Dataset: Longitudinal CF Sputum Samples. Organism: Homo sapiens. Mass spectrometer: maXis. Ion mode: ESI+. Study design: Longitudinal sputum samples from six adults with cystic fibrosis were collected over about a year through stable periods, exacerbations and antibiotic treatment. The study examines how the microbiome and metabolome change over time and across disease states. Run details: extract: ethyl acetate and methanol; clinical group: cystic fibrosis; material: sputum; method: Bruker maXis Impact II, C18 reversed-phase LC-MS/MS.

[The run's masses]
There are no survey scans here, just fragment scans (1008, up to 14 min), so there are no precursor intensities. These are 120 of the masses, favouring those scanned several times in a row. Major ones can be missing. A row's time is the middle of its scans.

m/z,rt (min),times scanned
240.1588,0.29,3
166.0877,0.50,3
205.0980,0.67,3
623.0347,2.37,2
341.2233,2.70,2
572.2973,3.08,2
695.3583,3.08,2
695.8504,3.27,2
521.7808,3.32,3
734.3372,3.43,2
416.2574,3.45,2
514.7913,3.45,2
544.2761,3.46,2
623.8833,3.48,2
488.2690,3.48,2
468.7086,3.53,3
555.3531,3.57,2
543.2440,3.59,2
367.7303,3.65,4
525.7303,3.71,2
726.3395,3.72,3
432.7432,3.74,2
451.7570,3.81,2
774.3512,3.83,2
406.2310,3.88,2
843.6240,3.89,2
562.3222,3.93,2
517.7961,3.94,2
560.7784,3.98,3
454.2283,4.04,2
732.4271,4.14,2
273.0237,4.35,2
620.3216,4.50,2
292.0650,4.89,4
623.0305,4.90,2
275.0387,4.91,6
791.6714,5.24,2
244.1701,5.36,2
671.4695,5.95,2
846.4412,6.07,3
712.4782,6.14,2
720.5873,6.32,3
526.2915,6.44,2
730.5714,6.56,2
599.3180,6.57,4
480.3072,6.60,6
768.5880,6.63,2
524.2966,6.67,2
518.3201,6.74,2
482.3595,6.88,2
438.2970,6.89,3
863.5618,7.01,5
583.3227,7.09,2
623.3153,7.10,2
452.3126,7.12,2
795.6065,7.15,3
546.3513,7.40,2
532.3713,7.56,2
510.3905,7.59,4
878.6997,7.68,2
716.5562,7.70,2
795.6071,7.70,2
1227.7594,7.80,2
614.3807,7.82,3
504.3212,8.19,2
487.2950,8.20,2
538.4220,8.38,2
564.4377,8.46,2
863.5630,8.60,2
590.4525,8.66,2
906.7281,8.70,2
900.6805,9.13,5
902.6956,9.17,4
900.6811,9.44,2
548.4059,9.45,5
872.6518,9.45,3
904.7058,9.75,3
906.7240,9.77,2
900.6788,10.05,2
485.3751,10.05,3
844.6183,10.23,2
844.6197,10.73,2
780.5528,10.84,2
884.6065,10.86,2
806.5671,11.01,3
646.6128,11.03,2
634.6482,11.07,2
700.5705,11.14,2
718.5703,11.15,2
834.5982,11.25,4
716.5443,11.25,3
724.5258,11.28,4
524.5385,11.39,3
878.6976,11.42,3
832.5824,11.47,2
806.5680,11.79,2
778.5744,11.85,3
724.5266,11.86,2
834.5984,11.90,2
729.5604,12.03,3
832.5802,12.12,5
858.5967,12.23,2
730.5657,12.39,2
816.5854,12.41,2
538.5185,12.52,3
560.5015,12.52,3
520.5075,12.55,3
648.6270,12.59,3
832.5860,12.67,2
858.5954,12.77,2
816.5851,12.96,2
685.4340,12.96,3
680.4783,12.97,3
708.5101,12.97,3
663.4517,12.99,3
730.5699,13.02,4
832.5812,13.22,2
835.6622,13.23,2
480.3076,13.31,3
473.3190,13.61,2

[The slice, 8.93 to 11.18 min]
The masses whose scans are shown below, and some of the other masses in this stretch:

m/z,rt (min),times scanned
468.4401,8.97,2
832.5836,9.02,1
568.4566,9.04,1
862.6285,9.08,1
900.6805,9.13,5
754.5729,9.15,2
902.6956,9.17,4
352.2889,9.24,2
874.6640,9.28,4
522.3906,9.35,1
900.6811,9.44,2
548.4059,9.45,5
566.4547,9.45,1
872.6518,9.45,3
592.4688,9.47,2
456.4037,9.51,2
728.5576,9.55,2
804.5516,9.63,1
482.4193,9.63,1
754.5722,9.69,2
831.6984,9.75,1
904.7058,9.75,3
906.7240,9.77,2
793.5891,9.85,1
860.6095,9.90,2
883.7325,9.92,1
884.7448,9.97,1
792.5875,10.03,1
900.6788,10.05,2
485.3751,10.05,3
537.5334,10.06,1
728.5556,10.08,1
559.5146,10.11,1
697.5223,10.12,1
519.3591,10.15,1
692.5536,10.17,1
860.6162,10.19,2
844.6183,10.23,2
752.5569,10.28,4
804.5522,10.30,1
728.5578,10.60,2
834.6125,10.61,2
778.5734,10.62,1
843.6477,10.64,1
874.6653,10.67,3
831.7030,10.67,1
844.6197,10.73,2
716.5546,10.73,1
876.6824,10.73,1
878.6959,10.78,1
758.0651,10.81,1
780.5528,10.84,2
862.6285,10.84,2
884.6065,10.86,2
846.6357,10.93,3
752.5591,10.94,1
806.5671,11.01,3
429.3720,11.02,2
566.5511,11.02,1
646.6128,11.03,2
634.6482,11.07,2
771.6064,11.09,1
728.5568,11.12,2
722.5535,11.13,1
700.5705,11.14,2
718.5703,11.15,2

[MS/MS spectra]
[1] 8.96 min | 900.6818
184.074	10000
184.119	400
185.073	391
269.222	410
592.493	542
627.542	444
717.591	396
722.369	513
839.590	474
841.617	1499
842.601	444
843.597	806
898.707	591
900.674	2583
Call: Likely the lipid PC O-46:8 (C54H94NO7P, [M+H]+). A better scan would help confirm this. Confidence 0.78.
Peaks: 841.617 = C51H86O7P+ (C3H9N lost) | 627.542 = C41H71O4+

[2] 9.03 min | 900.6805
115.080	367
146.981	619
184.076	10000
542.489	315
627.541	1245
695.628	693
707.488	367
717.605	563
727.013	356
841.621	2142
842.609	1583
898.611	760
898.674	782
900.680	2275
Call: A weak lead: PC O-46:8, C54H94NO7P, [M+H]+. A better scan would help confirm this. Confidence 0.68.
Peaks: 842.609 = C50H85NO7P+ (C4H10 lost) | 841.621 = C51H86O7P+ (C3H9N lost) | 627.541 = C41H71O4+

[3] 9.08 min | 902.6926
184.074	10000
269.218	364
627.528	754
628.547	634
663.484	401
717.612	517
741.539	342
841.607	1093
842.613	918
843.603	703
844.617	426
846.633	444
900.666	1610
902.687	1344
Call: A weak lead: PC O-46:7, C54H96NO7P, [M+H]+. A better scan would help confirm this. Confidence 0.69.
Peaks: 663.484 = C39H68O6P+ | 628.547 = C37H75NO4P+

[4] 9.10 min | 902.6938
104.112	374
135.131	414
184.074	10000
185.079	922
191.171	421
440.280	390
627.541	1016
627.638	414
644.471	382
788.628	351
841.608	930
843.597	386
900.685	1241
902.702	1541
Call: Best ion formula, uncertain: C54H97NO7P+. Confidence 0.67.
Peaks: 902.702 = C54H97NO7P+ (precursor) | 627.638 = C40H83O4+ | 627.541 = C41H71O4+

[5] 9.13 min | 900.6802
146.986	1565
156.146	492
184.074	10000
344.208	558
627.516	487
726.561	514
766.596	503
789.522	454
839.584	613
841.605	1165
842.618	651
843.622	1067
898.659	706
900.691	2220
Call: A weak lead: PC 46:6, C54H96NO8P, [M+H-H2O]+. A better scan would help confirm this. Confidence 0.69.
Peaks: 900.691 = C54H95NO7P+ (precursor) | 842.618 = C50H85NO7P+ (C4H10 lost) | 726.561 = C45H77NO4P+ | 627.516 = C37H72O5P+ | 146.986 = C4H4O4P+

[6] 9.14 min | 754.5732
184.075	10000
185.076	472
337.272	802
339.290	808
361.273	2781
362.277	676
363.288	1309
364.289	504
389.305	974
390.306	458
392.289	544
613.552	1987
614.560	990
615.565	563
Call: Best ion formula, uncertain: C43H81NO7P+. Confidence 0.72. Class: Glycerophospholipids.
Peaks: 389.305 = C25H41O3+ | 361.273 = C23H37O3+ | 339.290 = C21H39O3+

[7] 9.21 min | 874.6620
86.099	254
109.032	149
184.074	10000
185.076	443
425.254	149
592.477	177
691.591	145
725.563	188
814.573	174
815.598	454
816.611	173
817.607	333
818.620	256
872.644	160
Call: A weak lead: PC O-44:7, C52H92NO7P, [M+H]+. A better scan would help confirm this. Confidence 0.68.
Peaks: 815.598 = C49H84O7P+ (C3H9N lost)

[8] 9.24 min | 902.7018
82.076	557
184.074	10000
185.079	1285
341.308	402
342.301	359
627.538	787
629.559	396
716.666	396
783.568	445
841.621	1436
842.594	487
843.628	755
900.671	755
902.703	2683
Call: Best ion formula, uncertain: C54H97NO7P+. Confidence 0.67.
Peaks: 902.703 = C54H97NO7P+ (precursor) | 843.628 = C51H88O7P+ (C3H9N lost) | 627.538 = C41H71O4+ | 341.308 = C21H41O3+

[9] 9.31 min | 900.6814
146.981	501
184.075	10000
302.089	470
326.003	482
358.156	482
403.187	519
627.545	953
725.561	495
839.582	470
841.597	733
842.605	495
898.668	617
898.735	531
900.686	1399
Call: A weak lead: PC O-46:8, C54H94NO7P, [M+H]+. Confidence 0.57.
Peaks: 900.686 = C54H95NO7P+ (precursor) | 842.605 = C50H85NO7P+ (C4H10 lost)

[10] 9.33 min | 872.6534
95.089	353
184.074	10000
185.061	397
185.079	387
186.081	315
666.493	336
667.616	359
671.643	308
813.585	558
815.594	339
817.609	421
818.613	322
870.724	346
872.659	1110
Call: A weak lead: PC O-44:8, C52H90NO7P, [M+H]+. A better scan would help confirm this. Confidence 0.67.
Peaks: 872.659 = C52H91NO7P+ (precursor) | 817.609 = C49H86O7P+ (C3H5N lost) | 813.585 = C49H82O7P+ (C3H9N lost)

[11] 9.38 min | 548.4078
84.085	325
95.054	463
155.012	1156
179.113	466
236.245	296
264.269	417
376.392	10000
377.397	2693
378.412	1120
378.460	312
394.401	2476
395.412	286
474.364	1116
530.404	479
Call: Best ion formula, uncertain: C29H59NO6P+. A better scan would help confirm this.

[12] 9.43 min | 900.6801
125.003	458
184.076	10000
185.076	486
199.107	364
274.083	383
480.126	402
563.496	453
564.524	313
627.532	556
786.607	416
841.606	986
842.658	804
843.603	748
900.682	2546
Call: A weak lead: PC O-46:8, C54H94NO7P, [M+H]+. Confidence 0.56.

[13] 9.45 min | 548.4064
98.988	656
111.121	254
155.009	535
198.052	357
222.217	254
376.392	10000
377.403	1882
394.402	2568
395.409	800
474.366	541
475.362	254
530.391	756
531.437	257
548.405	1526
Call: Best ion formula, uncertain: C29H59NO6P+. A better scan would help confirm this.

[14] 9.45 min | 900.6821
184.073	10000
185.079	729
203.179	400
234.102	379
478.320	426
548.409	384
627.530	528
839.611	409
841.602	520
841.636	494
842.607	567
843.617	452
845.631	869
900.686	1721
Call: A weak lead: PC O-46:8, C54H94NO7P, [M+H]+. Confidence 0.58.
Peaks: 900.686 = C54H95NO7P+ (precursor) | 842.607 = C50H85NO7P+ (C4H10 lost) | 203.179 = C15H23+

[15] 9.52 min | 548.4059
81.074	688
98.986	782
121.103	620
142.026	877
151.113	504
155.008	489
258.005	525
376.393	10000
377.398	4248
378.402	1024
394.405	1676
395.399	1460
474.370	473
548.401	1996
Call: Likely the lipid LPE O-24:2 (C29H58NO6P, [M+H]+). Confidence 0.77.
Peaks: 474.370 = C26H53NO4P+ (C3H6O2 lost) | 394.405 = C26H52NO+ | 376.393 = C26H50N+ | 151.113 = C10H15O+ | 121.103 = C9H13+

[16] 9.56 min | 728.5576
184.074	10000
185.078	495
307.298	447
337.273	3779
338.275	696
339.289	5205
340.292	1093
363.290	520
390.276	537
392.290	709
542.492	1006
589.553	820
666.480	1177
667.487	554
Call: Composition C41H79NO7P+; not identified further. Confidence 1.00. Class: Glycerophospholipids.
Peaks: 390.276 = C20H41NO4P+ | 363.290 = C23H39O3+ | 339.289 = C21H39O3+ | 337.273 = C21H37O3+

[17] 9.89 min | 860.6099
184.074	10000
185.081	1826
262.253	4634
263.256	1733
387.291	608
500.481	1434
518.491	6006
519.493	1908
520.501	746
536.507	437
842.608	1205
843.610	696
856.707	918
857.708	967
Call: phosphatidylcholine; PC 42:7; C50H86NO8P; [M+H]+.
Peaks: 842.608 = C50H85NO7P+ (H2O lost) | 536.507 = C34H66NO3+ | 387.291 = C25H39O3+ | 262.253 = C18H32N+ | 185.081 = C9H13O4+

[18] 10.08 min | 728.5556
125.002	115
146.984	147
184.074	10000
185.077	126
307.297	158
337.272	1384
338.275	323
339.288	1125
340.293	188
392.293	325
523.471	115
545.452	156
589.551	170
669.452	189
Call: Composition C41H79NO7P+; not identified further. Confidence 0.98. Class: Glycerophospholipids.

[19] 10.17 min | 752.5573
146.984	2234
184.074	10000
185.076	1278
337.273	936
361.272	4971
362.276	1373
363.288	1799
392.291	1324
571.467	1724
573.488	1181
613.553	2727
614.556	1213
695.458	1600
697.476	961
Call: Composition C43H79NO7P+; not identified further. Confidence 0.99. Class: Glycerophospholipids.
Peaks: 392.291 = C20H43NO4P+ | 337.273 = C21H37O3+ | 146.984 = C4H4O4P+

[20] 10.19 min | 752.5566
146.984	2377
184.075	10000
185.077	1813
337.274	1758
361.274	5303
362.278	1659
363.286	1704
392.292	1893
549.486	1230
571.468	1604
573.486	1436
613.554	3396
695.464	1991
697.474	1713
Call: Composition C43H79NO7P+; not identified further. Confidence 0.99. Class: Glycerophospholipids.
Peaks: 392.292 = C20H43NO4P+ | 361.274 = C23H37O3+ | 337.274 = C21H37O3+ | 146.984 = C4H4O4P+

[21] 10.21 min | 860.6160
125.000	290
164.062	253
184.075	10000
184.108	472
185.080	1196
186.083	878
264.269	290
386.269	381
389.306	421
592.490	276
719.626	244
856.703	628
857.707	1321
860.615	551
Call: Fragments are those of a phosphatidylcholine. Mass fits PC 42:7, C50H86NO8P, as [M+H]+.
Peaks: 860.615 = C50H87NO8P+ (precursor) | 389.306 = C25H41O3+

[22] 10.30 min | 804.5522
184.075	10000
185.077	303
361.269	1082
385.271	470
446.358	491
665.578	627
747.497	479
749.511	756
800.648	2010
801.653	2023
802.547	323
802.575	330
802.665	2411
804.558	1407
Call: Fragments are those of a phosphatidylcholine. Mass fits PC 38:7, C46H78NO8P, as [M+H]+.
Peaks: 804.558 = C46H79NO8P+ (precursor) | 749.511 = C43H74O8P+ (C3H5N lost) | 747.497 = C43H72O8P+ (C3H7N lost)

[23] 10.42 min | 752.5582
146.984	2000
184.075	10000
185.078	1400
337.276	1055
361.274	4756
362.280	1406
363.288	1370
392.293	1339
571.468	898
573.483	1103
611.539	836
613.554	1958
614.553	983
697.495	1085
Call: Composition C43H79NO7P+; not identified further. Confidence 0.98. Class: Glycerophospholipids.
Peaks: 614.553 = C40H72NO3+ | 392.293 = C20H43NO4P+ | 361.274 = C23H37O3+ | 337.276 = C21H37O3+ | 146.984 = C4H4O4P+

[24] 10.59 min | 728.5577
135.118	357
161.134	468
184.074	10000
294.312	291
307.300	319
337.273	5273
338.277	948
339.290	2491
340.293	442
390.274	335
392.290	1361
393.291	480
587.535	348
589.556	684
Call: Composition C41H79NO7P+; not identified further. Confidence 1.00. Class: Glycerophospholipids.
Peaks: 589.556 = C39H73O3+ | 339.290 = C21H39O3+ | 337.273 = C21H37O3+ | 161.134 = C12H17+

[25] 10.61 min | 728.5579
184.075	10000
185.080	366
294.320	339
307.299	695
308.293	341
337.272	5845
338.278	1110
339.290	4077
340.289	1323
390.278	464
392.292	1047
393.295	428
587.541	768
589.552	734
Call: Composition C41H79NO7P+; not identified further. Confidence 1.00. Class: Glycerophospholipids.
Peaks: 587.541 = C39H71O3+ | 392.292 = C20H43NO4P+ | 340.289 = C20H38NO3+ | 339.290 = C21H39O3+ | 307.299 = C21H39O+

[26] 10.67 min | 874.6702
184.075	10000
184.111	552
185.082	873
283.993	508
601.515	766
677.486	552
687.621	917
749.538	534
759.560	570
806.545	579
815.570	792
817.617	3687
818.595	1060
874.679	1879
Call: [M+H]+ of PC O-44:7, C52H92NO7P (rule-based lipid annotation). Sum composition; the individual chains are not resolved.
Peaks: 874.679 = C52H93NO7P+ (precursor) | 817.617 = C49H86O7P+ (C3H7N lost) | 185.082 = C9H13O4+ | 184.111 = C6H19NO3P+

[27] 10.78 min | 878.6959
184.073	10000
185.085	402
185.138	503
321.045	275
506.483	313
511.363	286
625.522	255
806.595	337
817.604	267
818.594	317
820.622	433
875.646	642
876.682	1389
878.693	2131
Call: [M+H]+ of PC O-44:5, C52H96NO7P (rule-based lipid annotation).
Peaks: 820.622 = C48H87NO7P+ (C4H10 lost)

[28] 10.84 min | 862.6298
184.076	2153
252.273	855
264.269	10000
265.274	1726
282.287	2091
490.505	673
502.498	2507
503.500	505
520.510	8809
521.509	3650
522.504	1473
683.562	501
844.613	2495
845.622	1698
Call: C46H87NO13, [M+H]+: Hex2Cer 18:1;O2/16:0 or an isomer (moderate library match).
Peaks: 844.613 = C46H86NO12+ (H2O lost) | 683.562 = C44H75O5+ | 520.510 = C34H66NO2+ | 502.498 = C34H64NO+ | 264.269 = C18H34N+

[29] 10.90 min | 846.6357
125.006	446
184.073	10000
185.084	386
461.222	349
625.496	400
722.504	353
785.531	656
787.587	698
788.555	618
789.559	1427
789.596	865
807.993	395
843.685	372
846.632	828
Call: Level 3: PC O-42:7 | C50H88NO7P | [M+H]+.

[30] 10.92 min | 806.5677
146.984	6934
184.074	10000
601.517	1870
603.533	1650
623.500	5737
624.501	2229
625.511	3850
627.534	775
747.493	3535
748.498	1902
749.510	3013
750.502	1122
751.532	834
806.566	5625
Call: C46H81NO8P+; most likely C46H80NO8P as [M+H]+. No structure assigned. Confidence 0.90. Class: Glycerophospholipids.
Peaks: 806.566 = C46H81NO8P+ (precursor) | 751.532 = C43H76O8P+ (C3H5N lost) | 749.510 = C43H74O8P+ (C3H7N lost) | 748.498 = C42H71NO8P+ (C4H10 lost) | 146.984 = C4H4O4P+

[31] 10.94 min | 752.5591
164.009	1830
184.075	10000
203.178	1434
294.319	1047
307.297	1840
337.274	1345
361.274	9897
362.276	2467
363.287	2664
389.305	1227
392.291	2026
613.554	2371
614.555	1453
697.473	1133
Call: Composition C43H79NO7P+; not identified further. Confidence 0.99. Class: Glycerophospholipids.
Peaks: 614.555 = C40H72NO3+ | 389.305 = C25H41O3+ | 361.274 = C23H37O3+ | 337.274 = C21H37O3+ | 294.319 = C20H40N+

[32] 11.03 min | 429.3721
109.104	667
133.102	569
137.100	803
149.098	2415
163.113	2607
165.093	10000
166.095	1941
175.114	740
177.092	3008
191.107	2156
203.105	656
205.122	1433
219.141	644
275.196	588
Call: Composition C29H49O2+; not identified further. Confidence 0.98. Class: Prenol lipids.
Chance of each structure for C29H48O2 [M+H]+: Cc1c(C)c2c(c(C)c1O)CCC(C)(C=CCC(C)CCCC(C)CCCC(C)C)O2 (0.26) | something else (0.74)
Peaks: 219.141 = C14H19O2+ | 205.122 = C13H17O2+ | 191.107 = C12H15O2+ | 177.092 = C11H13O2+ | 175.114 = C12H15O+ | 165.093 = C10H13O2+ | 163.113 = C11H15O+ | 149.098 = C10H13O+ | 133.102 = C10H13+

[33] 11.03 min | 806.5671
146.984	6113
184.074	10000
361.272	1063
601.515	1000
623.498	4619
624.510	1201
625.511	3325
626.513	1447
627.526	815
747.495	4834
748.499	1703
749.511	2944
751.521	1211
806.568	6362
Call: C46H81NO8P+; most likely C46H80NO8P as [M+H]+. No structure assigned. Confidence 0.90. Class: Glycerophospholipids.
Peaks: 806.568 = C46H81NO8P+ (precursor) | 749.511 = C43H74O8P+ (C3H7N lost) | 747.495 = C43H72O8P+ (C3H9N lost) | 624.510 = C37H71NO4P+ | 361.272 = C23H37O3+ | 146.984 = C4H4O4P+

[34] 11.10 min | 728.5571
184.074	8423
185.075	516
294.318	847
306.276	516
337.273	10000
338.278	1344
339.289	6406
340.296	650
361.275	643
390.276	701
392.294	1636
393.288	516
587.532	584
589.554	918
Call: Composition C41H79NO7P+; not identified further. Confidence 1.00. Class: Glycerophospholipids.
Peaks: 390.276 = C20H41NO4P+ | 361.275 = C23H37O3+ | 339.289 = C21H39O3+ | 337.273 = C21H37O3+ | 294.318 = C20H40N+

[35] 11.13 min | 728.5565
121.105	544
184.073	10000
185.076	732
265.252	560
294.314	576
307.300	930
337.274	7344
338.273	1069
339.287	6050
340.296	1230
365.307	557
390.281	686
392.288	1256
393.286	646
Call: Composition C41H79NO7P+; not identified further. Confidence 1.00. Class: Glycerophospholipids.
Peaks: 365.307 = C23H41O3+ | 338.273 = C20H36NO3+ | 337.274 = C21H37O3+ | 307.300 = C21H39O+ | 265.252 = C18H33O+

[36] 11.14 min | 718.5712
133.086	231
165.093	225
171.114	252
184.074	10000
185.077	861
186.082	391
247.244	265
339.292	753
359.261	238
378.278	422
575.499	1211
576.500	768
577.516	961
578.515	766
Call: ether phosphatidylcholine; PC O-32:1; C40H80NO7P; [M+H]+.
Peaks: 578.515 = C36H68NO4+ | 339.292 = C21H39O3+

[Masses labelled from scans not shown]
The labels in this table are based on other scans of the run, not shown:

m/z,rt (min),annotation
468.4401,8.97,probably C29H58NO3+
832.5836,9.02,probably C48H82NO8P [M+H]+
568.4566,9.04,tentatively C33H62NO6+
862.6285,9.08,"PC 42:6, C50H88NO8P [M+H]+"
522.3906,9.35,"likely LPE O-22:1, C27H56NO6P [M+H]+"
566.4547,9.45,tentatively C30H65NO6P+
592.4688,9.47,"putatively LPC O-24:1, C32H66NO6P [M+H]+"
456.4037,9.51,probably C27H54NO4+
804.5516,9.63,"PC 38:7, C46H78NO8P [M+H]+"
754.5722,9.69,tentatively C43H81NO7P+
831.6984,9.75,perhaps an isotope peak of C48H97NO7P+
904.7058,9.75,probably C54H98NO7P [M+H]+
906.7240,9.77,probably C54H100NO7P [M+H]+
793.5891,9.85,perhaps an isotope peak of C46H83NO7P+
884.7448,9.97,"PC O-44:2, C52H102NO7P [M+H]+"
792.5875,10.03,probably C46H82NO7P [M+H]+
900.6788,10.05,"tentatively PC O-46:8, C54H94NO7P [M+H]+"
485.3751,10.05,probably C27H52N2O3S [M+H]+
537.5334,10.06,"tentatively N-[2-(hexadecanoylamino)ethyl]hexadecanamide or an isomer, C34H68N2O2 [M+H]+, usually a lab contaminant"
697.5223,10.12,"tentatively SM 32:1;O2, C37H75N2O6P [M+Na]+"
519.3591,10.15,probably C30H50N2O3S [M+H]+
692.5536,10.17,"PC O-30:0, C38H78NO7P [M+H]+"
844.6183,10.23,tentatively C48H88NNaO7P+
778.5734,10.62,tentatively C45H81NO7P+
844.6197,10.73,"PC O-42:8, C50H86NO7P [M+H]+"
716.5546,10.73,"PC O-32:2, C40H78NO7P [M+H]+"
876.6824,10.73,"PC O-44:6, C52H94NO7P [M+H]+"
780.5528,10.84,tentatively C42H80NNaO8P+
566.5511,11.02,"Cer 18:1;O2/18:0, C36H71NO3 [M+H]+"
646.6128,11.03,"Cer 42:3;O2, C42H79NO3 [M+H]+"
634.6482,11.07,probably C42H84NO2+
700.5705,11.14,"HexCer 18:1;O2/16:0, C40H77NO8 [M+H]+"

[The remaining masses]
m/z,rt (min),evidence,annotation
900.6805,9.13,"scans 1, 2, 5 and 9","likely PC O-46:8, C54H94NO7P [M+H]+"
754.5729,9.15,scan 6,tentatively C43H81NO7P+
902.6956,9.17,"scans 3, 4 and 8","tentatively PC O-46:7, C54H96NO7P [M+H]+"
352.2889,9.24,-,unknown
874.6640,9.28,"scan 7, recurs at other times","tentatively PC O-44:7, C52H92NO7P [M+H]+ (perhaps background, or a peak's tail)"
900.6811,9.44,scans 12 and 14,"tentatively PC O-46:8, C54H94NO7P [M+H]+"
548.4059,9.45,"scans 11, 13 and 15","likely LPE O-24:2, C29H58NO6P [M+H]+"
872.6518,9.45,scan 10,"tentatively PC O-44:8, C52H90NO7P [M+H]+"
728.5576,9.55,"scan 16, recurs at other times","C41H79NO7P+ (perhaps background, or a peak's tail)"
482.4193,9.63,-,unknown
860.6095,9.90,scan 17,"PC 42:7, C50H86NO8P [M+H]+"
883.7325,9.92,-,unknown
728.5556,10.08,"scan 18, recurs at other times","C41H79NO7P+ (perhaps background, or a peak's tail)"
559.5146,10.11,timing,"probably [M+Na]+ of the molecule that gives 537.5334 (tentatively N-[2-(hexadecanoylamino)ethyl]hexadecanamide or an isomer), usually a lab contaminant"
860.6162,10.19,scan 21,"PC 42:7, C50H86NO8P [M+H]+"
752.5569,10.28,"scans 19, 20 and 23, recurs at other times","C43H79NO7P+ (perhaps background, or a peak's tail)"
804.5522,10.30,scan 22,"PC 38:7, C46H78NO8P [M+H]+"
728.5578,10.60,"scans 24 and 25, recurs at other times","C41H79NO7P+ (perhaps background, or a peak's tail)"
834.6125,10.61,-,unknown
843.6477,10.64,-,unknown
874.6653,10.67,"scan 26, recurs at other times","PC O-44:7, C52H92NO7P [M+H]+ (perhaps background, or a peak's tail)"
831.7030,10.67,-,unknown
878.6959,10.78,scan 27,"PC O-44:5, C52H96NO7P [M+H]+"
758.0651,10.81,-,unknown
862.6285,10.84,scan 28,"tentatively Hex2Cer 18:1;O2/16:0 or an isomer, C46H87NO13 [M+H]+"
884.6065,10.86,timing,probably [M+Na]+ of the molecule that gives 862.6285 (tentatively Hex2Cer 18:1;O2/16:0 or an isomer)
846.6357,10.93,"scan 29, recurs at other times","PC O-42:7, C50H88NO7P [M+H]+ (perhaps background, or a peak's tail)"
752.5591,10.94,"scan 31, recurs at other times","C43H79NO7P+ (perhaps background, or a peak's tail)"
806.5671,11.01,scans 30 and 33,probably C46H80NO8P [M+H]+
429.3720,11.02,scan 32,C29H49O2+
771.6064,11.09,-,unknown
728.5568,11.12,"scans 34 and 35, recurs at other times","C41H79NO7P+ (perhaps background, or a peak's tail)"
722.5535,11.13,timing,probably [M+Na]+ of the molecule that gives 700.5705 (HexCer 18:1;O2/16:0)
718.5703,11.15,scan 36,"PC O-32:1, C40H80NO7P [M+H]+"

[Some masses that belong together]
- At 10.06 min, 2 masses probably come from one molecule, tentatively N-[2-(hexadecanoylamino)ethyl]hexadecanamide or an isomer (C34H68N2O2), usually a lab contaminant: 537.5334 [M+H]+ and 559.5146 [M+Na]+.
- At 10.84 min, 2 masses probably come from one molecule, tentatively Hex2Cer 18:1;O2/16:0 or an isomer (C46H87NO13): 862.6285 [M+H]+ and 884.6065 [M+Na]+.
- At 11.14 min, 2 masses probably come from one molecule, HexCer 18:1;O2/16:0 (C40H77NO8): 700.5705 [M+H]+ and 722.5535 [M+Na]+.